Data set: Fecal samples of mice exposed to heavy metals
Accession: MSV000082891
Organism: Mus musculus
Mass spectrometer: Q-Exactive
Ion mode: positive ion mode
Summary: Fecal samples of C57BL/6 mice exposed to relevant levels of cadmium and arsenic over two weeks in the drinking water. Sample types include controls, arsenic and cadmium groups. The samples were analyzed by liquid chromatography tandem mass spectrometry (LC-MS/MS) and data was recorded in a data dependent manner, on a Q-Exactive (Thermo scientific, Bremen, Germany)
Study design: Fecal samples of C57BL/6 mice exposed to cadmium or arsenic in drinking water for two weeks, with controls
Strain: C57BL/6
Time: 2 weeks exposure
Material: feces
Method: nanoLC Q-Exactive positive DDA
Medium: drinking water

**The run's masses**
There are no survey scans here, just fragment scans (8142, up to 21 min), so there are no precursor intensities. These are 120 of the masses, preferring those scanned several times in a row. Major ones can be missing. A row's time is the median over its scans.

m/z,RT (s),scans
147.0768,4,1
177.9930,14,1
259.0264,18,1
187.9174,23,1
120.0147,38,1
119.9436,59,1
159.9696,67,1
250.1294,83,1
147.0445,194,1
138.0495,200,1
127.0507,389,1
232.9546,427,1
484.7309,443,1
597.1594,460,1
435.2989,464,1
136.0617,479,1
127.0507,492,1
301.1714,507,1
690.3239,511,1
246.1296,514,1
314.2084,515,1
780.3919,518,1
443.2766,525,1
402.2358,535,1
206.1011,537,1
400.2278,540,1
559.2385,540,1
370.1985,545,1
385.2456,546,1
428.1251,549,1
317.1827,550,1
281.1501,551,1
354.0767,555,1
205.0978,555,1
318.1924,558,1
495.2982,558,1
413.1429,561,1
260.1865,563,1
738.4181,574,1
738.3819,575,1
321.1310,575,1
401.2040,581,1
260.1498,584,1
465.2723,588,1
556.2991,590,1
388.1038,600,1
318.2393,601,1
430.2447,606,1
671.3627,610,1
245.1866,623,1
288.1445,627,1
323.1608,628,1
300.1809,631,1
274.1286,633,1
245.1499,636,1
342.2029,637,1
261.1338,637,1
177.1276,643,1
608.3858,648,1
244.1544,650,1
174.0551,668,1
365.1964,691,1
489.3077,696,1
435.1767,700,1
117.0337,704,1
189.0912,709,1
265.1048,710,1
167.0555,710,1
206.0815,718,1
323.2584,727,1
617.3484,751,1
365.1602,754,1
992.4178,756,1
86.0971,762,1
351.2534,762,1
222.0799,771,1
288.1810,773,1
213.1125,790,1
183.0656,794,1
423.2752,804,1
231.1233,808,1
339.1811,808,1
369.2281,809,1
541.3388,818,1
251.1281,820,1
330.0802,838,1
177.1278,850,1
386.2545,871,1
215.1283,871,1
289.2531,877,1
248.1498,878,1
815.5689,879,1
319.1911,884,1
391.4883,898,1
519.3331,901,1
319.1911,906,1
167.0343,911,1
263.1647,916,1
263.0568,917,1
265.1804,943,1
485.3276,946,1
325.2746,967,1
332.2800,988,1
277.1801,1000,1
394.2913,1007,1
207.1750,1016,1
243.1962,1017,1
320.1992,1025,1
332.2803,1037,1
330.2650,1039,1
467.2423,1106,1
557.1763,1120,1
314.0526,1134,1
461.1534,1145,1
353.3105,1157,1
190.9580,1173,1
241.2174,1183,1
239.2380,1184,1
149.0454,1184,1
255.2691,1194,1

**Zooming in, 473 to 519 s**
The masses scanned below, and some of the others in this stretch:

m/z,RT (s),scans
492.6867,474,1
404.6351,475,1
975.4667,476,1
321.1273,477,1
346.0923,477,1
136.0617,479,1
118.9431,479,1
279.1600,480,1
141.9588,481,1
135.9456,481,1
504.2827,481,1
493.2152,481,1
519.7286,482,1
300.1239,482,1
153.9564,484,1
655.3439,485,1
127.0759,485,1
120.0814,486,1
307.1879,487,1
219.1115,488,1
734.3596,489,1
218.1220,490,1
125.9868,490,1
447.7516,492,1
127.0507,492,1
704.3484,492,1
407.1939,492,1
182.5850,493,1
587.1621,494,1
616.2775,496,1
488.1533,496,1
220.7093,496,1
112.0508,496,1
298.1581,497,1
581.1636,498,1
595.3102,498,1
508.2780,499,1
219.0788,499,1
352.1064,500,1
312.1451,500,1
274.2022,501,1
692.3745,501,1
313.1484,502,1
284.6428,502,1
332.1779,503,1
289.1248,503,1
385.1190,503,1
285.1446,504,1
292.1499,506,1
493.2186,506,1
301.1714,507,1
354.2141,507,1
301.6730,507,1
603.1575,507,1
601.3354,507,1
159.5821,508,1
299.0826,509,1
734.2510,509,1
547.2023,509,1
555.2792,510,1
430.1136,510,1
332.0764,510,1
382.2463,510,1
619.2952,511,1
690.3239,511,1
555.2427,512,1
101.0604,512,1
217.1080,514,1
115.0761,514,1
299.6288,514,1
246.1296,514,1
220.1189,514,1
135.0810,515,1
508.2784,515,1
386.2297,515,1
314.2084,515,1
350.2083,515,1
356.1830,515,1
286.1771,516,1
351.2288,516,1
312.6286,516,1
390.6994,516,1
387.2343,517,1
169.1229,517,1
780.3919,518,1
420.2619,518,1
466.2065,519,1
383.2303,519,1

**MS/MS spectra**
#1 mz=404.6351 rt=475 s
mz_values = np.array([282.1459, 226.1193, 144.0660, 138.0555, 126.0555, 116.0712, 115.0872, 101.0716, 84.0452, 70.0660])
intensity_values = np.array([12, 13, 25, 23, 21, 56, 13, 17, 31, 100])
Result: By mass alone: 144.0660 C6H10NO3+, 126.0555 C6H8NO2+, 116.0712 C5H10NO2+, 115.0872 C5H11N2O+, 101.0716 C4H9N2O+, 84.0452 C4H6NO+, 70.0660 C4H8N+. Commonly read as 84.0452 (glutamate or glutamine fragment), 70.0660 (proline immonium), though other structures fit. No confident formula. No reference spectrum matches.

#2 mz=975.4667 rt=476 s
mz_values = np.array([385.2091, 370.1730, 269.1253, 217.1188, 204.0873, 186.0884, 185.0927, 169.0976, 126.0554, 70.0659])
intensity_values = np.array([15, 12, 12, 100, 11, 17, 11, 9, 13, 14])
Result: By mass alone: 70.0659 C4H8N+. No confident formula. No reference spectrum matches.

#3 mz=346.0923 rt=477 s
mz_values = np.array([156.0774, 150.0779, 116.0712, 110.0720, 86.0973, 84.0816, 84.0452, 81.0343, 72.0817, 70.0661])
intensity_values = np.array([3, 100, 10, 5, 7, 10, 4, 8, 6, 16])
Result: By mass alone: 116.0712 C5H10NO2+, 86.0973 C5H12N+, 84.0816 C5H10N+, 81.0343 C5H5O+, 72.0817 C4H10N+, 70.0661 C4H8N+. Commonly read as 70.0661 (proline immonium), though other structures fit. No confident formula. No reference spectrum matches.

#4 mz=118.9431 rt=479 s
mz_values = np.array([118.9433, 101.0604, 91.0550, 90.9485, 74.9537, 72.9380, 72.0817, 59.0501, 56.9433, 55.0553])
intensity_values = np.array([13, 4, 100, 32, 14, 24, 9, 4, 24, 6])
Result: Reads as iron adduct ion (FeCH3O3+).

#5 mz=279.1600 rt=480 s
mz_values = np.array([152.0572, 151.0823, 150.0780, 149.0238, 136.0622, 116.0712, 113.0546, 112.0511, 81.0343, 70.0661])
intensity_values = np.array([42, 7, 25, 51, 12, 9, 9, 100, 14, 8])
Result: Composition C16H23O4+; not identified further. A better scan would help confirm this.

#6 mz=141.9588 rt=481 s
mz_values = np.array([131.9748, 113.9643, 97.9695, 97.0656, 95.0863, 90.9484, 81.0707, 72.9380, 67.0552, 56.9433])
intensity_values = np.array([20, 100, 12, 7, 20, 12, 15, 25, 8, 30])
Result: Reads as iron adduct ion (FeC3H4NO2+).

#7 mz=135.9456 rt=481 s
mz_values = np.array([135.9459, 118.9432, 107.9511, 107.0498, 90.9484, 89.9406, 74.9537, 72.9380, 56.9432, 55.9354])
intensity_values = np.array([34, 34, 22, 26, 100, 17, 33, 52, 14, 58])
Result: Reads as inorganic or metal-containing ion.

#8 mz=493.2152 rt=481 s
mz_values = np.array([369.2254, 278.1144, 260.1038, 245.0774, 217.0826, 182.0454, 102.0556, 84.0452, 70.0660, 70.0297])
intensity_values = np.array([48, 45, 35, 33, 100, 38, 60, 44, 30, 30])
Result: By mass alone: 102.0556 C4H8NO2+, 84.0452 C4H6NO+, 70.0660 C4H8N+, 70.0297 C3H4NO+. Commonly read as 84.0452 (glutamate or glutamine fragment), 70.0660 (proline immonium), though other structures fit. No confident formula. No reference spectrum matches.

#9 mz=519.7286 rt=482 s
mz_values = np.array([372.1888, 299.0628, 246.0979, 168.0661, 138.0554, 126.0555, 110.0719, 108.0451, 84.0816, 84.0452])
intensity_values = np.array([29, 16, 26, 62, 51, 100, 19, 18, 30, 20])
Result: By mass alone: 110.0719 C5H8N3+, 108.0451 C6H6NO+, 84.0816 C5H10N+, 84.0452 C4H6NO+. Commonly read as 110.0719 (histidine immonium), 84.0816 (lysine or pipecolate immonium), 84.0452 (glutamate or glutamine fragment), though other structures fit. No confident formula. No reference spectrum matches.

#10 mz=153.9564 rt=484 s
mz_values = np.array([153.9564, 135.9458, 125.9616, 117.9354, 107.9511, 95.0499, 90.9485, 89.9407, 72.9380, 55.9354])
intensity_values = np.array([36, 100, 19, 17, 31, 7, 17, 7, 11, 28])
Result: Reads as inorganic or metal-containing ion.

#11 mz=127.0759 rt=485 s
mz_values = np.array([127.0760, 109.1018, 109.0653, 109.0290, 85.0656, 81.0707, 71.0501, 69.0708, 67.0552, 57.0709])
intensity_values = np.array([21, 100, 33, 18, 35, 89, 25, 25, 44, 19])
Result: C7H11O2+; most likely C7H10O2 as [M+H]+. No structure assigned.
Peak formulas, by exact mass: 57.0709: C4H9+ (loss of C3H2O2) | 67.0552: C5H7+ (loss of C2H4O2) | 69.0708: C5H9+ (loss of C2H2O2) | 71.0501: C4H7O+ (loss of C3H4O) | 81.0707: C6H9+ (loss of CH2O2) | 85.0656: C5H9O+ (loss of C2H2O) | 109.0653: C7H9O+ (loss of H2O) | 127.0760: C7H11O2+ (precursor)

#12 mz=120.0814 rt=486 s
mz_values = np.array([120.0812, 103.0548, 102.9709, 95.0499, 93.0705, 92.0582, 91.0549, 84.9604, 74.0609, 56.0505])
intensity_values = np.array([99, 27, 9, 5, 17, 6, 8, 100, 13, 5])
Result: Composition C8H10N+; not identified further.

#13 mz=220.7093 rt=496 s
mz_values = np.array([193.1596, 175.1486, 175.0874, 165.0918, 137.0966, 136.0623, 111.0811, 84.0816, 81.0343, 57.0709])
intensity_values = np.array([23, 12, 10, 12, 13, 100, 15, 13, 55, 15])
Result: No confident formula. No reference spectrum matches.

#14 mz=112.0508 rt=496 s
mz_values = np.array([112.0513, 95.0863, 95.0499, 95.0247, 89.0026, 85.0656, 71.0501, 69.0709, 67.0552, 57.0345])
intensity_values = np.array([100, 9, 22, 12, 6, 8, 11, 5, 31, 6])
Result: C4H6N3O+; most likely C4H5N3O as [M+H]+. No structure assigned.

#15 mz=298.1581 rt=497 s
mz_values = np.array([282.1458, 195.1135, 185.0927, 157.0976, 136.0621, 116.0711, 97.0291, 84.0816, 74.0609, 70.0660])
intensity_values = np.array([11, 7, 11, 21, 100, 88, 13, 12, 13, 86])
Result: By mass alone: 116.0711 C5H10NO2+, 97.0291 C5H5O2+, 84.0816 C5H10N+, 74.0609 C3H8NO+, 70.0660 C4H8N+. Commonly read as 70.0660 (proline immonium), though other structures fit. No confident formula. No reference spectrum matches.

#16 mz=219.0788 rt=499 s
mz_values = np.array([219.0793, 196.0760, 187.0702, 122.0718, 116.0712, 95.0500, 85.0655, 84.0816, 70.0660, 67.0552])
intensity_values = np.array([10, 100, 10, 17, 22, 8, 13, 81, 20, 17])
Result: By mass alone: 116.0712 C5H10NO2+, 95.0500 C6H7O+, 85.0655 C5H9O+, 84.0816 C5H10N+, 70.0660 C4H8N+, 67.0552 C5H7+. Commonly read as 84.0816 (lysine or pipecolate immonium), 70.0660 (proline immonium), though other structures fit. No confident formula. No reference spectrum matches.

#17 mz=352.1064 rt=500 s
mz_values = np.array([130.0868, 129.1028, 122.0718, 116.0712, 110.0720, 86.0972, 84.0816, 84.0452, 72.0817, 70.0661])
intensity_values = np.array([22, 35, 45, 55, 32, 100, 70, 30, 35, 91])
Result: By mass alone: 122.0718 C6H8N3+, 116.0712 C5H10NO2+, 110.0720 C5H8N3+, 86.0972 C5H12N+, 84.0816 C5H10N+, 84.0452 C4H6NO+, 72.0817 C4H10N+, 70.0661 C4H8N+. Commonly read as 110.0720 (histidine immonium), 86.0972 (leucine or isoleucine immonium), 84.0816 (lysine or pipecolate immonium), though other structures fit. No confident formula. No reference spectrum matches.

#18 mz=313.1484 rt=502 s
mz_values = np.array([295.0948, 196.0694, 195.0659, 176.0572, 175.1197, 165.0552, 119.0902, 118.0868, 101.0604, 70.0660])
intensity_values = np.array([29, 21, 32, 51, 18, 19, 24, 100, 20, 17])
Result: By mass alone: 118.0868 C5H12NO2+, 101.0604 C5H9O2+, 70.0660 C4H8N+. Commonly read as 70.0660 (proline immonium), though other structures fit. No confident formula. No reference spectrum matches.

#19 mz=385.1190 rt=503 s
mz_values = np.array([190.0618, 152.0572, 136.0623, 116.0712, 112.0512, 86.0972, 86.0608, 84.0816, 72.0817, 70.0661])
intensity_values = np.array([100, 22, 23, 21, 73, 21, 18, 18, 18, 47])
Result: By mass alone: 116.0712 C5H10NO2+, 112.0512 C4H6N3O+, 86.0972 C5H12N+, 86.0608 C4H8NO+, 84.0816 C5H10N+, 72.0817 C4H10N+, 70.0661 C4H8N+. Commonly read as 84.0816 (lysine or pipecolate immonium), 70.0661 (proline immonium), though other structures fit. No confident formula. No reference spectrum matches.

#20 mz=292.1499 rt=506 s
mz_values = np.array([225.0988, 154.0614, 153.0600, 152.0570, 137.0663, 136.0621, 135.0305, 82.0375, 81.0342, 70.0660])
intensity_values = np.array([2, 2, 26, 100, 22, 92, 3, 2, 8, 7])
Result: By mass alone: 81.0342 C5H5O+, 70.0660 C4H8N+. No confident formula. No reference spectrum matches.

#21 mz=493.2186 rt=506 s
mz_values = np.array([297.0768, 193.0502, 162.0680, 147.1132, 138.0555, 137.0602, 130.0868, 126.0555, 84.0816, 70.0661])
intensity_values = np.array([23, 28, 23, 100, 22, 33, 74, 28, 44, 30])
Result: By mass alone: 147.1132 C6H15N2O2+, 84.0816 C5H10N+, 70.0661 C4H8N+. Commonly read as 84.0816 (lysine or pipecolate immonium), 70.0661 (proline immonium), though other structures fit. Formula candidates: C24H33N2O9+ 0.38. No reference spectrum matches.

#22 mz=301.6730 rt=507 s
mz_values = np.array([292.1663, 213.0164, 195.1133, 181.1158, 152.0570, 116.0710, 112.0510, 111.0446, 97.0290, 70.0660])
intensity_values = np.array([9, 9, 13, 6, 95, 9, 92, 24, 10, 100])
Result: By mass alone: 97.0290 C5H5O2+, 70.0660 C4H8N+. Commonly read as 70.0660 (proline immonium), though other structures fit. No confident formula. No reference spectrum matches.

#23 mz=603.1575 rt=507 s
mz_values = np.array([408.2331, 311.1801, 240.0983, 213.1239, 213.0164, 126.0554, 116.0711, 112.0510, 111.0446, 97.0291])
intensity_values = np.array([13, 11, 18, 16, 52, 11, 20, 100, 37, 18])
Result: By mass alone: 116.0711 C5H10NO2+, 112.0510 C4H6N3O+, 111.0446 C6H7O2+, 97.0291 C5H5O2+. No confident formula. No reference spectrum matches.

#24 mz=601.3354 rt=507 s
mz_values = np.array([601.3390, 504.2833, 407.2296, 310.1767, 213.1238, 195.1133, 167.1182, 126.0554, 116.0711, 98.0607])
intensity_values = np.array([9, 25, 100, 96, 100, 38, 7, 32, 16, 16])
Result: Likely O=C(O)C1CCCN1C(=O)C1CCCN1C(=O)C1CCCN1C(=O)C1CCCN1C(=O)C1CCCN1C(=O)C1CCCN1 or a close isomer (C30H44N6O7, [M+H]+).
Peak formulas, by exact mass: 98.0607: C5H8NO+ | 116.0711: C5H10NO2+ | 126.0554: C6H8NO2+ | 167.1182: C9H15N2O+ | 195.1133: C10H15N2O2+ | 213.1238: C10H17N2O3+ | 407.2296: C20H31N4O5+ | 504.2833: C25H38N5O6+ (loss of C5H7NO) | 601.3390: C30H45N6O7+ (precursor)

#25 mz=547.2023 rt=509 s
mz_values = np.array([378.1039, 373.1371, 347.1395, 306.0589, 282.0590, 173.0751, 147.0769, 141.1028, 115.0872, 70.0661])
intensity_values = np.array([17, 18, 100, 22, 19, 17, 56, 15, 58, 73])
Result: By mass alone: 147.0769 C5H11N2O3+, 115.0872 C5H11N2O+, 70.0661 C4H8N+. Commonly read as 70.0661 (proline immonium), though other structures fit. No confident formula. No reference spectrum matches.

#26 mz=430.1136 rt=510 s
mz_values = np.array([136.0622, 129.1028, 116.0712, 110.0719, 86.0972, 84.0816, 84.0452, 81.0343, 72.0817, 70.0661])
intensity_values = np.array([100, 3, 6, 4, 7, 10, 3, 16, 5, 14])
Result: Best ion formula, uncertain: C15H21N5O8P+.
Peak formulas, by exact mass: 70.0661: C4H8N+ | 72.0817: C4H10N+ | 81.0343: C5H5O+ | 84.0816: C5H10N+ | 86.0972: C5H12N+ | 116.0712: C5H10NO2+ | 136.0622: C5H6N5+

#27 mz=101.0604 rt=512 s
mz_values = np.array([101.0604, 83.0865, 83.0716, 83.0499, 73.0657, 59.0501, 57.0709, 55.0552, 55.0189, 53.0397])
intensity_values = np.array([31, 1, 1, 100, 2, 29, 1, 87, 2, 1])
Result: C5H9O2+; most likely C5H8O2 as [M+H]+. No structure assigned. Likely class: Lactones.
Peak formulas, by exact mass: 55.0552: C4H7+ (loss of CH2O2) | 59.0501: C3H7O+ (loss of C2H2O) | 83.0499: C5H7O+ (loss of H2O) | 101.0604: C5H9O2+ (precursor)
Structure candidates for C5H8O2 [M+H]+, most likely first: 5-valerolactone, O=C1CCCCO1 (47%) | pent-2-enoic acid, CCC=CC(=O)O (9%) | 4-ethyloxetan-2-one, CCC1CC(=O)O1 (5%) | not listed (39%)

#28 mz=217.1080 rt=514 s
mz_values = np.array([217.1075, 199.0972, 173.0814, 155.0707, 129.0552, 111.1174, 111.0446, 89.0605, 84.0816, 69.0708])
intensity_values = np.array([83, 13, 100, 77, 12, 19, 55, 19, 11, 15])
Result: Ion C10H17O5+; neutral C10H16O5, RDBE 3; structure open.
Peak formulas, by exact mass: 69.0708: C5H9+ | 89.0605: C4H9O2+ | 111.0446: C6H7O2+ | 111.1174: C8H15+ | 129.0552: C6H9O3+ (loss of C4H8O2) | 155.0707: C8H11O3+ (loss of C2H6O2) | 173.0814: C8H13O4+ (loss of C2H4O) | 199.0972: C10H15O4+ (loss of H2O) | 217.1075: C10H17O5+ (precursor)

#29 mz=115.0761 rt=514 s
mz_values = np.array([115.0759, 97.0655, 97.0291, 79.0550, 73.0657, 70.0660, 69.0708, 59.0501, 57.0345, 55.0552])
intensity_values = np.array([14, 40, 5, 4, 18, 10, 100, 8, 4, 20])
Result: C6H11O2+; most likely C6H10O2 as [M+H]+. No structure assigned. Likely class: Lactones.
Peak formulas, by exact mass: 55.0552: C4H7+ (loss of C2H4O2) | 59.0501: C3H7O+ (loss of C3H4O) | 69.0708: C5H9+ (loss of CH2O2) | 73.0657: C4H9O+ (loss of C2H2O) | 79.0550: C6H7+ (loss of 2 H2O) | 97.0655: C6H9O+ (loss of H2O) | 115.0759: C6H11O2+ (precursor)

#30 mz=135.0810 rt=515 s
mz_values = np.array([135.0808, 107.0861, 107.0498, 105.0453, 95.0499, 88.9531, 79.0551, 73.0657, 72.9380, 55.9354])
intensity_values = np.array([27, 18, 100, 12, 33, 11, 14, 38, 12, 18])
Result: Composition C9H11O+; not identified further.
Peak formulas, by exact mass: 79.0551: C6H7+ (loss of C3H4O) | 95.0499: C6H7O+ (loss of C3H4) | 107.0498: C7H7O+ (loss of C2H4) | 107.0861: C8H11+ (loss of CO) | 135.0808: C9H11O+ (precursor)

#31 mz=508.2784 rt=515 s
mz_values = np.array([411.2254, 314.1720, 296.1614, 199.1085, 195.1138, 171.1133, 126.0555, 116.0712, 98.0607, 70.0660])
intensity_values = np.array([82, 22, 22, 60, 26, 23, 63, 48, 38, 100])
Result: C24H38N5O7+; most likely C24H37N5O7 as [M+H]+. No structure assigned. Likely class: Polypeptides.
Peak formulas, by exact mass: 70.0660: C4H8N+ | 98.0607: C5H8NO+ | 116.0712: C5H10NO2+ | 126.0555: C6H8NO2+ | 171.1133: C8H15N2O2+ | 195.1138: C10H15N2O2+ | 199.1085: C9H15N2O3+ | 296.1614: C14H22N3O4+ | 314.1720: C14H24N3O5+ | 411.2254: C19H31N4O6+ (loss of C5H7NO)
Structure candidates for C24H37N5O7 [M+H]+, most likely first: CC(O)C(NC(=O)C1CCCN1C(=O)C1CCCN1C(=O)C1CCCN1)C(=O)N1CCCC1C(=O)O (in silico) (13%) | CC(O)C(NC(=O)C1CCCN1C(=O)C1CCCN1)C(=O)N1CCCC1C(=O)N1CCCC1C(=O)O (10%) | not listed (77%)

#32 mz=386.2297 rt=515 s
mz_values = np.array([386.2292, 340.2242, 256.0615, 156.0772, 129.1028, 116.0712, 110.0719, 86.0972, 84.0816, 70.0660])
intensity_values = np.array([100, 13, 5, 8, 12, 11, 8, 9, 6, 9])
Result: Best ion formula, uncertain: C18H32N3O6+. Another ion of the same compound would help confirm this.
Peak formulas, by exact mass: 70.0660: C4H8N+ | 84.0816: C5H10N+ | 86.0972: C5H12N+ | 110.0719: C5H8N3+ | 116.0712: C5H10NO2+ | 129.1028: C6H13N2O+ | 156.0772: C6H10N3O2+ | 340.2242: C17H30N3O4+ (loss of CH2O2) | 386.2292: C18H32N3O6+ (precursor)

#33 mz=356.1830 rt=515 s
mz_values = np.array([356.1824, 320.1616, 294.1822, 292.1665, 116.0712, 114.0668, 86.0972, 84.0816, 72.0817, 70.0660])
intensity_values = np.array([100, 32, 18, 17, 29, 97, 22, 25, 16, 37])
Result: Composition C16H26N3O6+; not identified further.
Peak formulas, by exact mass: 70.0660: C4H8N+ | 72.0817: C4H10N+ | 84.0816: C5H10N+ | 86.0972: C5H12N+ | 114.0668: C4H8N3O+ | 292.1665: C15H22N3O3+ (loss of CH2O2 + H2O) | 294.1822: C15H24N3O3+ (loss of CH2O3) | 320.1616: C16H22N3O4+ (loss of 2 H2O) | 356.1824: C16H26N3O6+ (precursor)

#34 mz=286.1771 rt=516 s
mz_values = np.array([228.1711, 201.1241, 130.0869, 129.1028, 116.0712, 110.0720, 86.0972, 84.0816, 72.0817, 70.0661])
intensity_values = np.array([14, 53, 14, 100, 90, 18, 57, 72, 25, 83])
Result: C13H24N3O4+; most likely C13H23N3O4 as [M+H]+. No structure assigned.
Peak formulas, by exact mass: 70.0661: C4H8N+ | 72.0817: C4H10N+ | 84.0816: C5H10N+ | 86.0972: C5H12N+ | 110.0720: C5H8N3+ | 116.0712: C5H10NO2+ | 129.1028: C6H13N2O+ | 130.0869: C6H12NO2+ | 201.1241: C9H17N2O3+ (loss of C4H7NO) | 228.1711: C11H22N3O2+ (loss of C2H2O2)

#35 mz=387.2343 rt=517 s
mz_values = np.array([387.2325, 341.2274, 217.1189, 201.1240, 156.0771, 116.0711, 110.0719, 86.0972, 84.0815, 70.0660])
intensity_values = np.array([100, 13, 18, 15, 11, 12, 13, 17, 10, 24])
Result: By mass alone: 156.0771 C6H10N3O2+, 116.0711 C5H10NO2+, 110.0719 C5H8N3+, 86.0972 C5H12N+, 84.0815 C5H10N+, 70.0660 C4H8N+. Commonly read as 110.0719 (histidine immonium), 86.0972 (leucine or isoleucine immonium), 84.0815 (lysine or pipecolate immonium), though other structures fit. No confident formula. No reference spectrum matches.

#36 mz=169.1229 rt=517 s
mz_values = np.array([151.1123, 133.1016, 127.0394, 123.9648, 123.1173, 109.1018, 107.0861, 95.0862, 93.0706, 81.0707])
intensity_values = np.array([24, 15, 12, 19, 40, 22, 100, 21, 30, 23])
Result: C10H17O2+; most likely C10H16O2 as [M+H]+. No structure assigned.
Peak formulas, by exact mass: 81.0707: C6H9+ (loss of C4H8O2) | 93.0706: C7H9+ (loss of C3H8O2) | 95.0862: C7H11+ (loss of C3H6O2) | 107.0861: C8H11+ (loss of C2H6O2) | 109.1018: C8H13+ (loss of C2H4O2) | 123.1173: C9H15+ (loss of CH2O2) | 133.1016: C10H13+ (loss of 2 H2O) | 151.1123: C10H15O+ (loss of H2O)

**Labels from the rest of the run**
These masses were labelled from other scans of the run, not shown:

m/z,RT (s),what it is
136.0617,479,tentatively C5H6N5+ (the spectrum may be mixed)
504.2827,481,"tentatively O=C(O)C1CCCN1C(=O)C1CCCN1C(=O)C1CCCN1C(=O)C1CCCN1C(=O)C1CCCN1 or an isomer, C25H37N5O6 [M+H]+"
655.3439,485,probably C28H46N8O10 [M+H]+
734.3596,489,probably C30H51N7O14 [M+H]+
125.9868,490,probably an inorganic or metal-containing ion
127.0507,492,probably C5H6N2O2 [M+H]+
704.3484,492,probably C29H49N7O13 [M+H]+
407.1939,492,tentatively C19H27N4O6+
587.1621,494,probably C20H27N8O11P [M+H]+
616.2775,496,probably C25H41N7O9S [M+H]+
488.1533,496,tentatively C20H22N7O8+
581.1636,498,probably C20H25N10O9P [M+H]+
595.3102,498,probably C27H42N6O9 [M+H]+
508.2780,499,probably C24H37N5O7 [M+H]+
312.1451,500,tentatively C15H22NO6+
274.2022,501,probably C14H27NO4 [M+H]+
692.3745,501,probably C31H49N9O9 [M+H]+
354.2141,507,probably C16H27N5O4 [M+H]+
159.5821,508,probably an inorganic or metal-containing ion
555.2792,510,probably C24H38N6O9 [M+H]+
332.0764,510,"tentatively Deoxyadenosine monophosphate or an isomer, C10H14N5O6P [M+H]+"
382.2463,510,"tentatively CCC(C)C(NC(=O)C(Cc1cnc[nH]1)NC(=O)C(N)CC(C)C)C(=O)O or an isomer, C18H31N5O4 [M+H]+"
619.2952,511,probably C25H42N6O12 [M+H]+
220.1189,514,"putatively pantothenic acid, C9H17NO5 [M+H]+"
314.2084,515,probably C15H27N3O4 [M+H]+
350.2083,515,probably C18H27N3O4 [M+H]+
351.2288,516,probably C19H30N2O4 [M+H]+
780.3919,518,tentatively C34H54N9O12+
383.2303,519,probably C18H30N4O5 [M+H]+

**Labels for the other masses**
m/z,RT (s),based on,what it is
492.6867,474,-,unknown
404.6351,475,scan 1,unknown
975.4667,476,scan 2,unknown
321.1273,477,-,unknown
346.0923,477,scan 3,unknown
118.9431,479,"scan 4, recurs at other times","probably an iron adduct ion (perhaps background, or a peak's tail)"
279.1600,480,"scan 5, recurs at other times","probably C16H23O4+ (perhaps background, or a peak's tail)"
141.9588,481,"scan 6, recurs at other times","probably an iron adduct ion (perhaps background, or a peak's tail)"
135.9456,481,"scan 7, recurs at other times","probably an inorganic or metal-containing ion (perhaps background, or a peak's tail)"
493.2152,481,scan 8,unknown
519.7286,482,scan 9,unknown
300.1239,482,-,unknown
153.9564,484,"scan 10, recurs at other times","probably an inorganic or metal-containing ion (perhaps background, or a peak's tail)"
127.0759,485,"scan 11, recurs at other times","probably C7H10O2 [M+H]+ (perhaps background, or a peak's tail)"
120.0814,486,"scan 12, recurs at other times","probably C8H10N+ (perhaps background, or a peak's tail)"
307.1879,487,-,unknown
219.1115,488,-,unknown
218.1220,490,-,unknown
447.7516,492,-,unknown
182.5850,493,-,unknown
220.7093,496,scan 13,unknown
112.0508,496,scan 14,probably C4H5N3O [M+H]+
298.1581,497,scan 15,unknown
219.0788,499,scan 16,unknown
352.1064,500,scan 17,unknown
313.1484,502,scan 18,unknown
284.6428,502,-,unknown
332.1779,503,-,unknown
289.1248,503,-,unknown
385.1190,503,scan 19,unknown
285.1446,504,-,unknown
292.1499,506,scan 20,unknown
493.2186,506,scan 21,unknown
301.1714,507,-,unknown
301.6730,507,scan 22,unknown
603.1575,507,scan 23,unknown
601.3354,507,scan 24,"likely O=C(O)C1CCCN1C(=O)C1CCCN1C(=O)C1CCCN1C(=O)C1CCCN1C(=O)C1CCCN1C(=O)C1CCCN1 or an isomer, C30H44N6O7 [M+H]+, usually a lab contaminant"
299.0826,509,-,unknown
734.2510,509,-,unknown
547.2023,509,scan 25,unknown
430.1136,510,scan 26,tentatively C15H21N5O8P+
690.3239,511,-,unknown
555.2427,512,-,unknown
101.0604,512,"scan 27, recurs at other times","probably C5H8O2 [M+H]+ (perhaps background, or a peak's tail)"
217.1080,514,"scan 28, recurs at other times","C10H17O5+ (perhaps background, or a peak's tail)"
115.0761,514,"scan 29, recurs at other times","probably C6H10O2 [M+H]+ (perhaps background, or a peak's tail)"
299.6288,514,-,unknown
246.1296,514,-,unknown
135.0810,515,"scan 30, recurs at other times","C9H11O+ (perhaps background, or a peak's tail)"
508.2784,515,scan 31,probably C24H37N5O7 [M+H]+
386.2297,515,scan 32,tentatively C18H32N3O6+
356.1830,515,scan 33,C16H26N3O6+
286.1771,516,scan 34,probably C13H23N3O4 [M+H]+
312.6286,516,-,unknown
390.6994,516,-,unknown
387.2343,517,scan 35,unknown
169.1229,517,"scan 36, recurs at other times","probably C10H16O2 [M+H]+ (perhaps background, or a peak's tail)"
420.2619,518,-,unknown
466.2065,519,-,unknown